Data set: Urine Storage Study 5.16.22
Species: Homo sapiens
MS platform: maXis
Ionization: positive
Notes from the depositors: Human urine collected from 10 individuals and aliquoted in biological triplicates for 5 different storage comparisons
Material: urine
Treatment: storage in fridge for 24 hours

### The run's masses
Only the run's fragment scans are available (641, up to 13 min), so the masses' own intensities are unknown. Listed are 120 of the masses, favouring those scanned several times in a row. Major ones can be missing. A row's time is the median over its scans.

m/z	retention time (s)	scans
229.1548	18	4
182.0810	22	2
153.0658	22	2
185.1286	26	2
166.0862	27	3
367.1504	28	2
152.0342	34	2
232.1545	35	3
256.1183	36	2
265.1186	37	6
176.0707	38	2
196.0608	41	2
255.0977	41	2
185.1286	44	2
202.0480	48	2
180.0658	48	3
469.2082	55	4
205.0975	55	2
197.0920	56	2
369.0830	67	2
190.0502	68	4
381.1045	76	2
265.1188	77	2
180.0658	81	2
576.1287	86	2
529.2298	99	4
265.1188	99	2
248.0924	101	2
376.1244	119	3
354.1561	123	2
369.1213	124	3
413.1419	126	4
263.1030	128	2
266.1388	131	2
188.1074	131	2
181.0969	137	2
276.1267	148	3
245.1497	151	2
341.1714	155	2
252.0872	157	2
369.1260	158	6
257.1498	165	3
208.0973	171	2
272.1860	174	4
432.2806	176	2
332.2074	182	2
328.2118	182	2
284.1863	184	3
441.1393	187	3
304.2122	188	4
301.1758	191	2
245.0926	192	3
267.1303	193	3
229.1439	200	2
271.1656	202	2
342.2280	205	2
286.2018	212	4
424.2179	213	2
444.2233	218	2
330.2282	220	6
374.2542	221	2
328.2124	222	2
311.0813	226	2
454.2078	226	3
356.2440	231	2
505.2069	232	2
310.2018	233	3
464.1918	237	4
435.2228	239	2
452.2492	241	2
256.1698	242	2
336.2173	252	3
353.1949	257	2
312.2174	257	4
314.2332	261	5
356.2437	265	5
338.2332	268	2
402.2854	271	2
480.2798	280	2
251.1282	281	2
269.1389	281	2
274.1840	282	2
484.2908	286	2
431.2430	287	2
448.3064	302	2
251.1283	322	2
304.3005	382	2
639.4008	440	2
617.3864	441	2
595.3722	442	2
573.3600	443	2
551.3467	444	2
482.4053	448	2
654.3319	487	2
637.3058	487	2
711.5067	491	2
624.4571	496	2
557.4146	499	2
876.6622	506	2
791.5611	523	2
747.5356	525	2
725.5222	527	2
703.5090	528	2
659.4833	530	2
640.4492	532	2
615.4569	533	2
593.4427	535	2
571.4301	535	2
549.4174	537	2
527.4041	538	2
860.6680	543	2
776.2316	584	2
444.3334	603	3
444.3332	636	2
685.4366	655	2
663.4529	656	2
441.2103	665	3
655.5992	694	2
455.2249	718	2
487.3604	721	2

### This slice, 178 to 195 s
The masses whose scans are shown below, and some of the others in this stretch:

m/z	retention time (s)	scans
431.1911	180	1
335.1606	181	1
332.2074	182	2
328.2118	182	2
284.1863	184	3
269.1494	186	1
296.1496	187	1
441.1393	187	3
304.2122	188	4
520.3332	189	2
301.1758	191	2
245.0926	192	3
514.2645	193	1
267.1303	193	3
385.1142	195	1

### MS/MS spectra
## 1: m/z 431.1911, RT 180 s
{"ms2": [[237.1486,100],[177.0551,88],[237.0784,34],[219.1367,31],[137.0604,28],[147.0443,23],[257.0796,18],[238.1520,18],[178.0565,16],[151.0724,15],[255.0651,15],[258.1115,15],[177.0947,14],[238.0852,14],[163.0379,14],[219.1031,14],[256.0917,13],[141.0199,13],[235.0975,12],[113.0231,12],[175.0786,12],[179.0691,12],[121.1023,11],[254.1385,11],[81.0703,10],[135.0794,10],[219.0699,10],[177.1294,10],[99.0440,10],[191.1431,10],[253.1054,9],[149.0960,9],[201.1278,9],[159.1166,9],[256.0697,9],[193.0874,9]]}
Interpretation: The ion is C20H31O10+. A better scan would help confirm this.

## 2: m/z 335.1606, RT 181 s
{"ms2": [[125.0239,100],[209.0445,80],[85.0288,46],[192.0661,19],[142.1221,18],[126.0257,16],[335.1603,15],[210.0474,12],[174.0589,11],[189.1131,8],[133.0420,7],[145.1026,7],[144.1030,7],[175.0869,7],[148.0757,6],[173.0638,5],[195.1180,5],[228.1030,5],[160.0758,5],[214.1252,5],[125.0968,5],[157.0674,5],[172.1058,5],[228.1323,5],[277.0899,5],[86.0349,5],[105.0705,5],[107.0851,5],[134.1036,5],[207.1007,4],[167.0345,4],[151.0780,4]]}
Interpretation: Tentative composition C17H23N2O5+.
Ranked candidates for C17H22N2O5 [M+H]+:
  C[N+](C)(C)CC(CC(=O)[O-])OC(=O)c1ccc(Cn2cccc2)o1 (in silico): 0.16
  other: 0.84
Fragment ions:
  85.0288: C4H5O2+
  105.0705: C8H9+
  107.0851: C8H11+
  125.0239: C6H5O3+
  125.0968: C8H13O+
  142.1221: C8H16NO+
  144.1030: C7H14NO2+
  148.0757: C9H10NO+
  160.0758: C10H10NO+
  167.0345: C8H7O4+
  175.0869: C10H11N2O+
  189.1131: C9H17O4+
  192.0661: C10H10NO3+
  195.1180: C15H15+
  209.0445: C10H9O5+
  228.1030: C14H14NO2+
  335.1603: C17H23N2O5+ precursor

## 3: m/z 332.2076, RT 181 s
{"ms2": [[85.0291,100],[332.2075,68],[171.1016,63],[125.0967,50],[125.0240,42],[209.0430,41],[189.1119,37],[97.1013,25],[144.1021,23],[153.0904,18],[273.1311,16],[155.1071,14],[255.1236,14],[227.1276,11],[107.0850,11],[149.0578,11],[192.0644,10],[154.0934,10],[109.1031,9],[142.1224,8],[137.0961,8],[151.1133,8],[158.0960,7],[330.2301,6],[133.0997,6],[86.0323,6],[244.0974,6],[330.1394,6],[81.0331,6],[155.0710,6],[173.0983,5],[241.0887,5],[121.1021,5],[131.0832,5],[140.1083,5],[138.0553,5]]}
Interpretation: [M+H]+ of CAR 9:1;O2, C16H29NO6 (rule-based lipid annotation).
Fragment ions:
  81.0331: C5H5O+
  85.0291: C4H5O2+
  97.1013: C7H13+
  107.0850: C8H11+
  121.1021: C9H13+
  125.0240: C6H5O3+
  125.0967: C8H13O+
  137.0961: C9H13O+
  138.0553: C7H8NO2+
  142.1224: C8H16NO+
  144.1021: C7H14NO2+
  153.0904: C9H13O2+
  155.0710: C8H11O3+
  155.1071: C9H15O2+
  158.0960: C11H12N+
  171.1016: C9H15O3+
  189.1119: C9H17O4+
  227.1276: C12H19O4+
  255.1236: C13H19O5+
  332.2075: C16H30NO6+ precursor

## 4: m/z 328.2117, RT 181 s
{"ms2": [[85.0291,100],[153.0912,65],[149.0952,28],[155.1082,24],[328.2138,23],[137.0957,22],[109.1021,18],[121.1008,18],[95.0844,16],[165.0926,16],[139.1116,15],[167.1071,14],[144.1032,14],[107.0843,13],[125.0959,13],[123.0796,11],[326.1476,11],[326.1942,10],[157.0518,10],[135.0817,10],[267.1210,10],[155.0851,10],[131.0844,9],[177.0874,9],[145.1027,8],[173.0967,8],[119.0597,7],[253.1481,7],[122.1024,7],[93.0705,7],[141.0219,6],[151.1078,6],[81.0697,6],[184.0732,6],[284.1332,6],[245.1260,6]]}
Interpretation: [M+H]+ of CAR 10:2;O, C17H29NO5 (rule-based lipid annotation). The places of the oxygens and of any double bond are not determined.
Fragment ions:
  81.0697: C6H9+
  85.0291: C4H5O2+
  93.0705: C7H9+
  109.1021: C8H13+
  121.1008: C9H13+
  123.0796: C8H11O+
  125.0959: C8H13O+
  137.0957: C9H13O+
  139.1116: C9H15O+
  149.0952: C10H13O+
  153.0912: C9H13O2+
  155.0851: C12H11+
  157.0518: C10H7NO+•
  167.1071: C10H15O2+
  173.0967: C12H13O+
  328.2138: C17H30NO5+ precursor

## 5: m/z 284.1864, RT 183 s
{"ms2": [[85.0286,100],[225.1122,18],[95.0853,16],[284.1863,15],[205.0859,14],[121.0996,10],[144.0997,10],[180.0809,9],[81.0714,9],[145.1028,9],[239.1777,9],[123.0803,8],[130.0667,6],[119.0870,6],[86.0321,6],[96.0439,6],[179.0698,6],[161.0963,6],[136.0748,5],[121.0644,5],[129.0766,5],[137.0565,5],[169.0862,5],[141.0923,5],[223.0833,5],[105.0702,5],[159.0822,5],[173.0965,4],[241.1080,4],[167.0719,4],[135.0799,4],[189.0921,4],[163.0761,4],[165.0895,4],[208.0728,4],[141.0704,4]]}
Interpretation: The ion is C15H26NO4+. Class: Fatty Acyls.
Fragment ions:
  85.0286: C4H5O2+
  95.0853: C7H11+
  96.0439: C5H6NO+
  105.0702: C8H9+
  121.0644: C8H9O+
  123.0803: C8H11O+
  135.0799: C9H11O+
  169.0862: C9H13O3+
  173.0965: C12H13O+
  189.0921: C12H13O2+
  225.1122: C12H17O4+ loss of C3H9N
  284.1863: C15H26NO4+ precursor

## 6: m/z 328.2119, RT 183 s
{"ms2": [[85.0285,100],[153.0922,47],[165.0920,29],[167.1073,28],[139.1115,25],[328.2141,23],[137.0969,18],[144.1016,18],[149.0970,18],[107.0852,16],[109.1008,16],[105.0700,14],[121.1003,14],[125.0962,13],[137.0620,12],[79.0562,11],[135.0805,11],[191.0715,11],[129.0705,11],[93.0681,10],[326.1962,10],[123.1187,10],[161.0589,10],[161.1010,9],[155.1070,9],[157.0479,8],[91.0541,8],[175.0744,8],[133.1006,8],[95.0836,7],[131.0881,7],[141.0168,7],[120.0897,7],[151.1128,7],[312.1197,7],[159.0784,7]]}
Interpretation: Level 3: CAR 10:2;O | C17H29NO5 | [M+H]+.
Fragment ions:
  85.0285: C4H5O2+
  91.0541: C7H7+
  105.0700: C8H9+
  107.0852: C8H11+
  109.1008: C8H13+
  125.0962: C8H13O+
  129.0705: C10H9+
  133.1006: C10H13+
  135.0805: C9H11O+
  137.0969: C9H13O+
  139.1115: C9H15O+
  144.1016: C7H14NO2+
  149.0970: C10H13O+
  151.1128: C10H15O+
  155.1070: C9H15O2+
  161.0589: C10H9O2+
  165.0920: C10H13O2+
  167.1073: C10H15O2+
  328.2141: C17H30NO5+ precursor

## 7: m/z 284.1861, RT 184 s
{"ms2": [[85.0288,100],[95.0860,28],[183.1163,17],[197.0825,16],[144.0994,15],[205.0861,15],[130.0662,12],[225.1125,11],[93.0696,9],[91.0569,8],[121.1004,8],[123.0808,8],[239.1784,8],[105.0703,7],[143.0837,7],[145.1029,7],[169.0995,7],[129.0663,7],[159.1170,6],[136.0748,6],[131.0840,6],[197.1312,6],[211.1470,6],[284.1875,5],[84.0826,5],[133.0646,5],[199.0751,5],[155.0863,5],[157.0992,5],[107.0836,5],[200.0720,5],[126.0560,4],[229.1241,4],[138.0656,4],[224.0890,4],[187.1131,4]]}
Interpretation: The ion is C15H26NO4+. A better scan would help confirm this.
Fragment ions:
  85.0288: C4H5O2+
  93.0696: C7H9+
  95.0860: C7H11+
  105.0703: C8H9+
  121.1004: C9H13+
  123.0808: C8H11O+
  126.0560: C6H8NO2+
  130.0662: C9H8N+
  133.0646: C9H9O+
  155.0863: C12H11+
  159.1170: C12H15+
  183.1163: C14H15+
  225.1125: C12H17O4+ loss of C3H9N
  284.1875: C15H26NO4+ precursor

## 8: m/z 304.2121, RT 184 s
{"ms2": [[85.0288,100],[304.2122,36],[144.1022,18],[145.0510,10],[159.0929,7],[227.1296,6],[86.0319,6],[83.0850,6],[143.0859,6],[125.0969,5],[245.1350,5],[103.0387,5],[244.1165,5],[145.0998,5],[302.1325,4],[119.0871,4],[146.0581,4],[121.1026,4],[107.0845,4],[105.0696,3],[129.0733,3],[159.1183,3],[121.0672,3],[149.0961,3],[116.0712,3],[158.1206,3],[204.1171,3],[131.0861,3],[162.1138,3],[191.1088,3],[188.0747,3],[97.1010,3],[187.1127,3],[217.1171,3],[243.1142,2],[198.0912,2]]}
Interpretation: acylcarnitine; CAR 8:0;O; C15H29NO5; [M+H]+.
Fragment ions:
  83.0850: C6H11+
  85.0288: C4H5O2+
  103.0387: C4H7O3+
  125.0969: C8H13O+
  143.0859: C11H11+
  144.1022: C7H14NO2+
  304.2122: C15H30NO5+ precursor

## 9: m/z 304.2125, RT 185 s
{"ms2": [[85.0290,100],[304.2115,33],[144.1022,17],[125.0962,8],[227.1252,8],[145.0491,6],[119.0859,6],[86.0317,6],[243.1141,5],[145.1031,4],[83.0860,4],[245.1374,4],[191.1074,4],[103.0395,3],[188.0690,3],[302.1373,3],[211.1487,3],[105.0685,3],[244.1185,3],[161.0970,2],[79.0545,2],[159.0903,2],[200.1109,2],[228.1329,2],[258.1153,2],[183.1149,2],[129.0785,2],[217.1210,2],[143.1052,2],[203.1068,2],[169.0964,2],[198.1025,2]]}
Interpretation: Level 3: CAR 8:0;O | C15H29NO5 | [M+H]+.
Fragment ions:
  83.0860: C6H11+
  85.0290: C4H5O2+
  119.0859: C9H11+
  125.0962: C8H13O+
  144.1022: C7H14NO2+
  145.0491: C6H9O4+
  304.2115: C15H30NO5+ precursor

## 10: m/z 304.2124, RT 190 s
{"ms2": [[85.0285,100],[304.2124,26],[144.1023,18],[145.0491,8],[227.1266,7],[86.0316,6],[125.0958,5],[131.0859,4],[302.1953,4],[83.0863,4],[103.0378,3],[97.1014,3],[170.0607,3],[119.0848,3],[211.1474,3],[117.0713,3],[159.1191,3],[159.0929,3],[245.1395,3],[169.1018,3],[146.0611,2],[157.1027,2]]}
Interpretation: acylcarnitine; CAR 8:0;O; C15H29NO5; [M+H]+.
Fragment ions:
  85.0285: C4H5O2+
  125.0958: C8H13O+
  131.0859: C10H11+
  144.1023: C7H14NO2+
  145.0491: C6H9O4+
  304.2124: C15H30NO5+ precursor

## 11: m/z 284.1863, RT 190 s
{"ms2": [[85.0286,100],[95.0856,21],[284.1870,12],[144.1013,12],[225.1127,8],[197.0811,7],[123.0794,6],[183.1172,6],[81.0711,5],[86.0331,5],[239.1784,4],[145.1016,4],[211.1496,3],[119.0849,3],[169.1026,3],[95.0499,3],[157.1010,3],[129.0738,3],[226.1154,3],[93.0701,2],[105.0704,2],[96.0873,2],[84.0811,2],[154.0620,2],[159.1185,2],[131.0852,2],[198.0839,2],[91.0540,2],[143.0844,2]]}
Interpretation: Fragments are those of a acylcarnitine. Mass fits CAR 8:2, C15H25NO4, as [M+H]+.
Fragment ions:
  85.0286: C4H5O2+
  95.0856: C7H11+
  144.1013: C7H14NO2+
  183.1172: C14H15+
  197.0811: C10H13O4+ loss of C5H13N
  225.1127: C12H17O4+ loss of C3H9N
  284.1870: C15H26NO4+ precursor

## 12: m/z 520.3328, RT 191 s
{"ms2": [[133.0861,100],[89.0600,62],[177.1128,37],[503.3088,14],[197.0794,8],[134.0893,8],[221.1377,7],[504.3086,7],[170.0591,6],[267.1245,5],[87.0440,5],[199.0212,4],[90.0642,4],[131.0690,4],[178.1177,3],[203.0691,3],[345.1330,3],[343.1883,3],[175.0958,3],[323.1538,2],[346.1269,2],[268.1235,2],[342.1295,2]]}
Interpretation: Best structure, with high confidence: undecaethylene glycol, OCCOCCOCCOCCOCCOCCOCCOCCOCCOCCOCCO (C22H46O12, [M+NH4]+). Class: Organooxygen compounds.
Ranked candidates for C22H46O12 [M+NH4]+:
  undecaethylene glycol, OCCOCCOCCOCCOCCOCCOCCOCCOCCOCCOCCO: 0.92
  other: 0.08
Fragment ions:
  87.0440: C4H7O2+
  89.0600: C4H9O2+ (piece *CCOCCO)
  133.0861: C6H13O3+ (piece *CCOCCOCCO)
  177.1128: C8H17O4+ (piece *CCOCCOCCOCCO)
  221.1377: C10H21O5+ (piece *CCOCCOCCOCCOCCO)
  503.3088: C22H47O12+ loss of NH3

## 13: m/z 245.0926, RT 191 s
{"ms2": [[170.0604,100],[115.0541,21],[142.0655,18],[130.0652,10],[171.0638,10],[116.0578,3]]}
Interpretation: C13H13N2O3+; most likely C13H12N2O3 as [M+H]+. No structure assigned. Class: Carboxylic acids and derivatives.
Fragment ions:
  115.0541: C9H7+
  130.0652: C9H8N+
  142.0655: C10H8N+
  170.0604: C11H8NO+ loss of C2H5NO2

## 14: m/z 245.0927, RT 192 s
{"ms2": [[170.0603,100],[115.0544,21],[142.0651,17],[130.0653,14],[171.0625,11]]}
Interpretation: C13H13N2O3+; most likely C13H12N2O3 as [M+H]+. No structure assigned. Class: Carboxylic acids and derivatives.
Fragment ions:
  115.0544: C9H7+
  130.0653: C9H8N+
  142.0651: C10H8N+
  170.0603: C11H8NO+ loss of C2H5NO2

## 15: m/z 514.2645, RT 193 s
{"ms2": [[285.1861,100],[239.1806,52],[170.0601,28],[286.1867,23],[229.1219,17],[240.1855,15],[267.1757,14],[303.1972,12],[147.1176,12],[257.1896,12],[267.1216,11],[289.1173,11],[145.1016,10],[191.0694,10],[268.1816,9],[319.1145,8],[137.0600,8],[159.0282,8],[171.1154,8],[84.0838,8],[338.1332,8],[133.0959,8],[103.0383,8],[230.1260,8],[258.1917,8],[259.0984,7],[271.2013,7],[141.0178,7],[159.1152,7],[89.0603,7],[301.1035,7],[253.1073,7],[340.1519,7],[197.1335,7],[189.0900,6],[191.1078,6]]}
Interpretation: Tentative composition C25H40NO10+. The call may need more than this one scan.
Fragment ions:
  89.0603: C4H9O2+
  103.0383: C4H7O3+
  137.0600: C8H9O2+
  141.0178: C6H5O4+
  145.1016: C11H13+
  147.1176: C11H15+
  159.0282: C6H7O5+
  170.0601: C11H8NO+
  197.1335: C15H17+
  229.1219: C15H17O2+
  239.1806: C18H23+
  253.1073: C13H17O5+
  257.1896: C18H25O+
  267.1757: C19H23O+
  285.1861: C19H25O2+
  303.1972: C22H25N+•

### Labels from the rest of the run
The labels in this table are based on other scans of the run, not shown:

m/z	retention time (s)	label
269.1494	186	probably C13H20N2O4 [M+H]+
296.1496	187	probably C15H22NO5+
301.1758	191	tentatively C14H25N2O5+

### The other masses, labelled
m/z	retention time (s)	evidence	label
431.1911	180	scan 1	probably C20H31O10+
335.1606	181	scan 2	tentatively C17H23N2O5+
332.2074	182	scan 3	CAR 9:1;O2, C16H29NO6 [M+H]+
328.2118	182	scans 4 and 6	CAR 10:2;O, C17H29NO5 [M+H]+
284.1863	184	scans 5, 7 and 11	CAR 8:2, C15H25NO4 [M+H]+
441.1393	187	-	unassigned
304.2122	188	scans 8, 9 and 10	CAR 8:0;O, C15H29NO5 [M+H]+
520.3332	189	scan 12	undecaethylene glycol, C22H46O12 [M+NH4]+, usually a lab contaminant
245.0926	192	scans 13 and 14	probably C13H12N2O3 [M+H]+
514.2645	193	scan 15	tentatively C25H40NO10+
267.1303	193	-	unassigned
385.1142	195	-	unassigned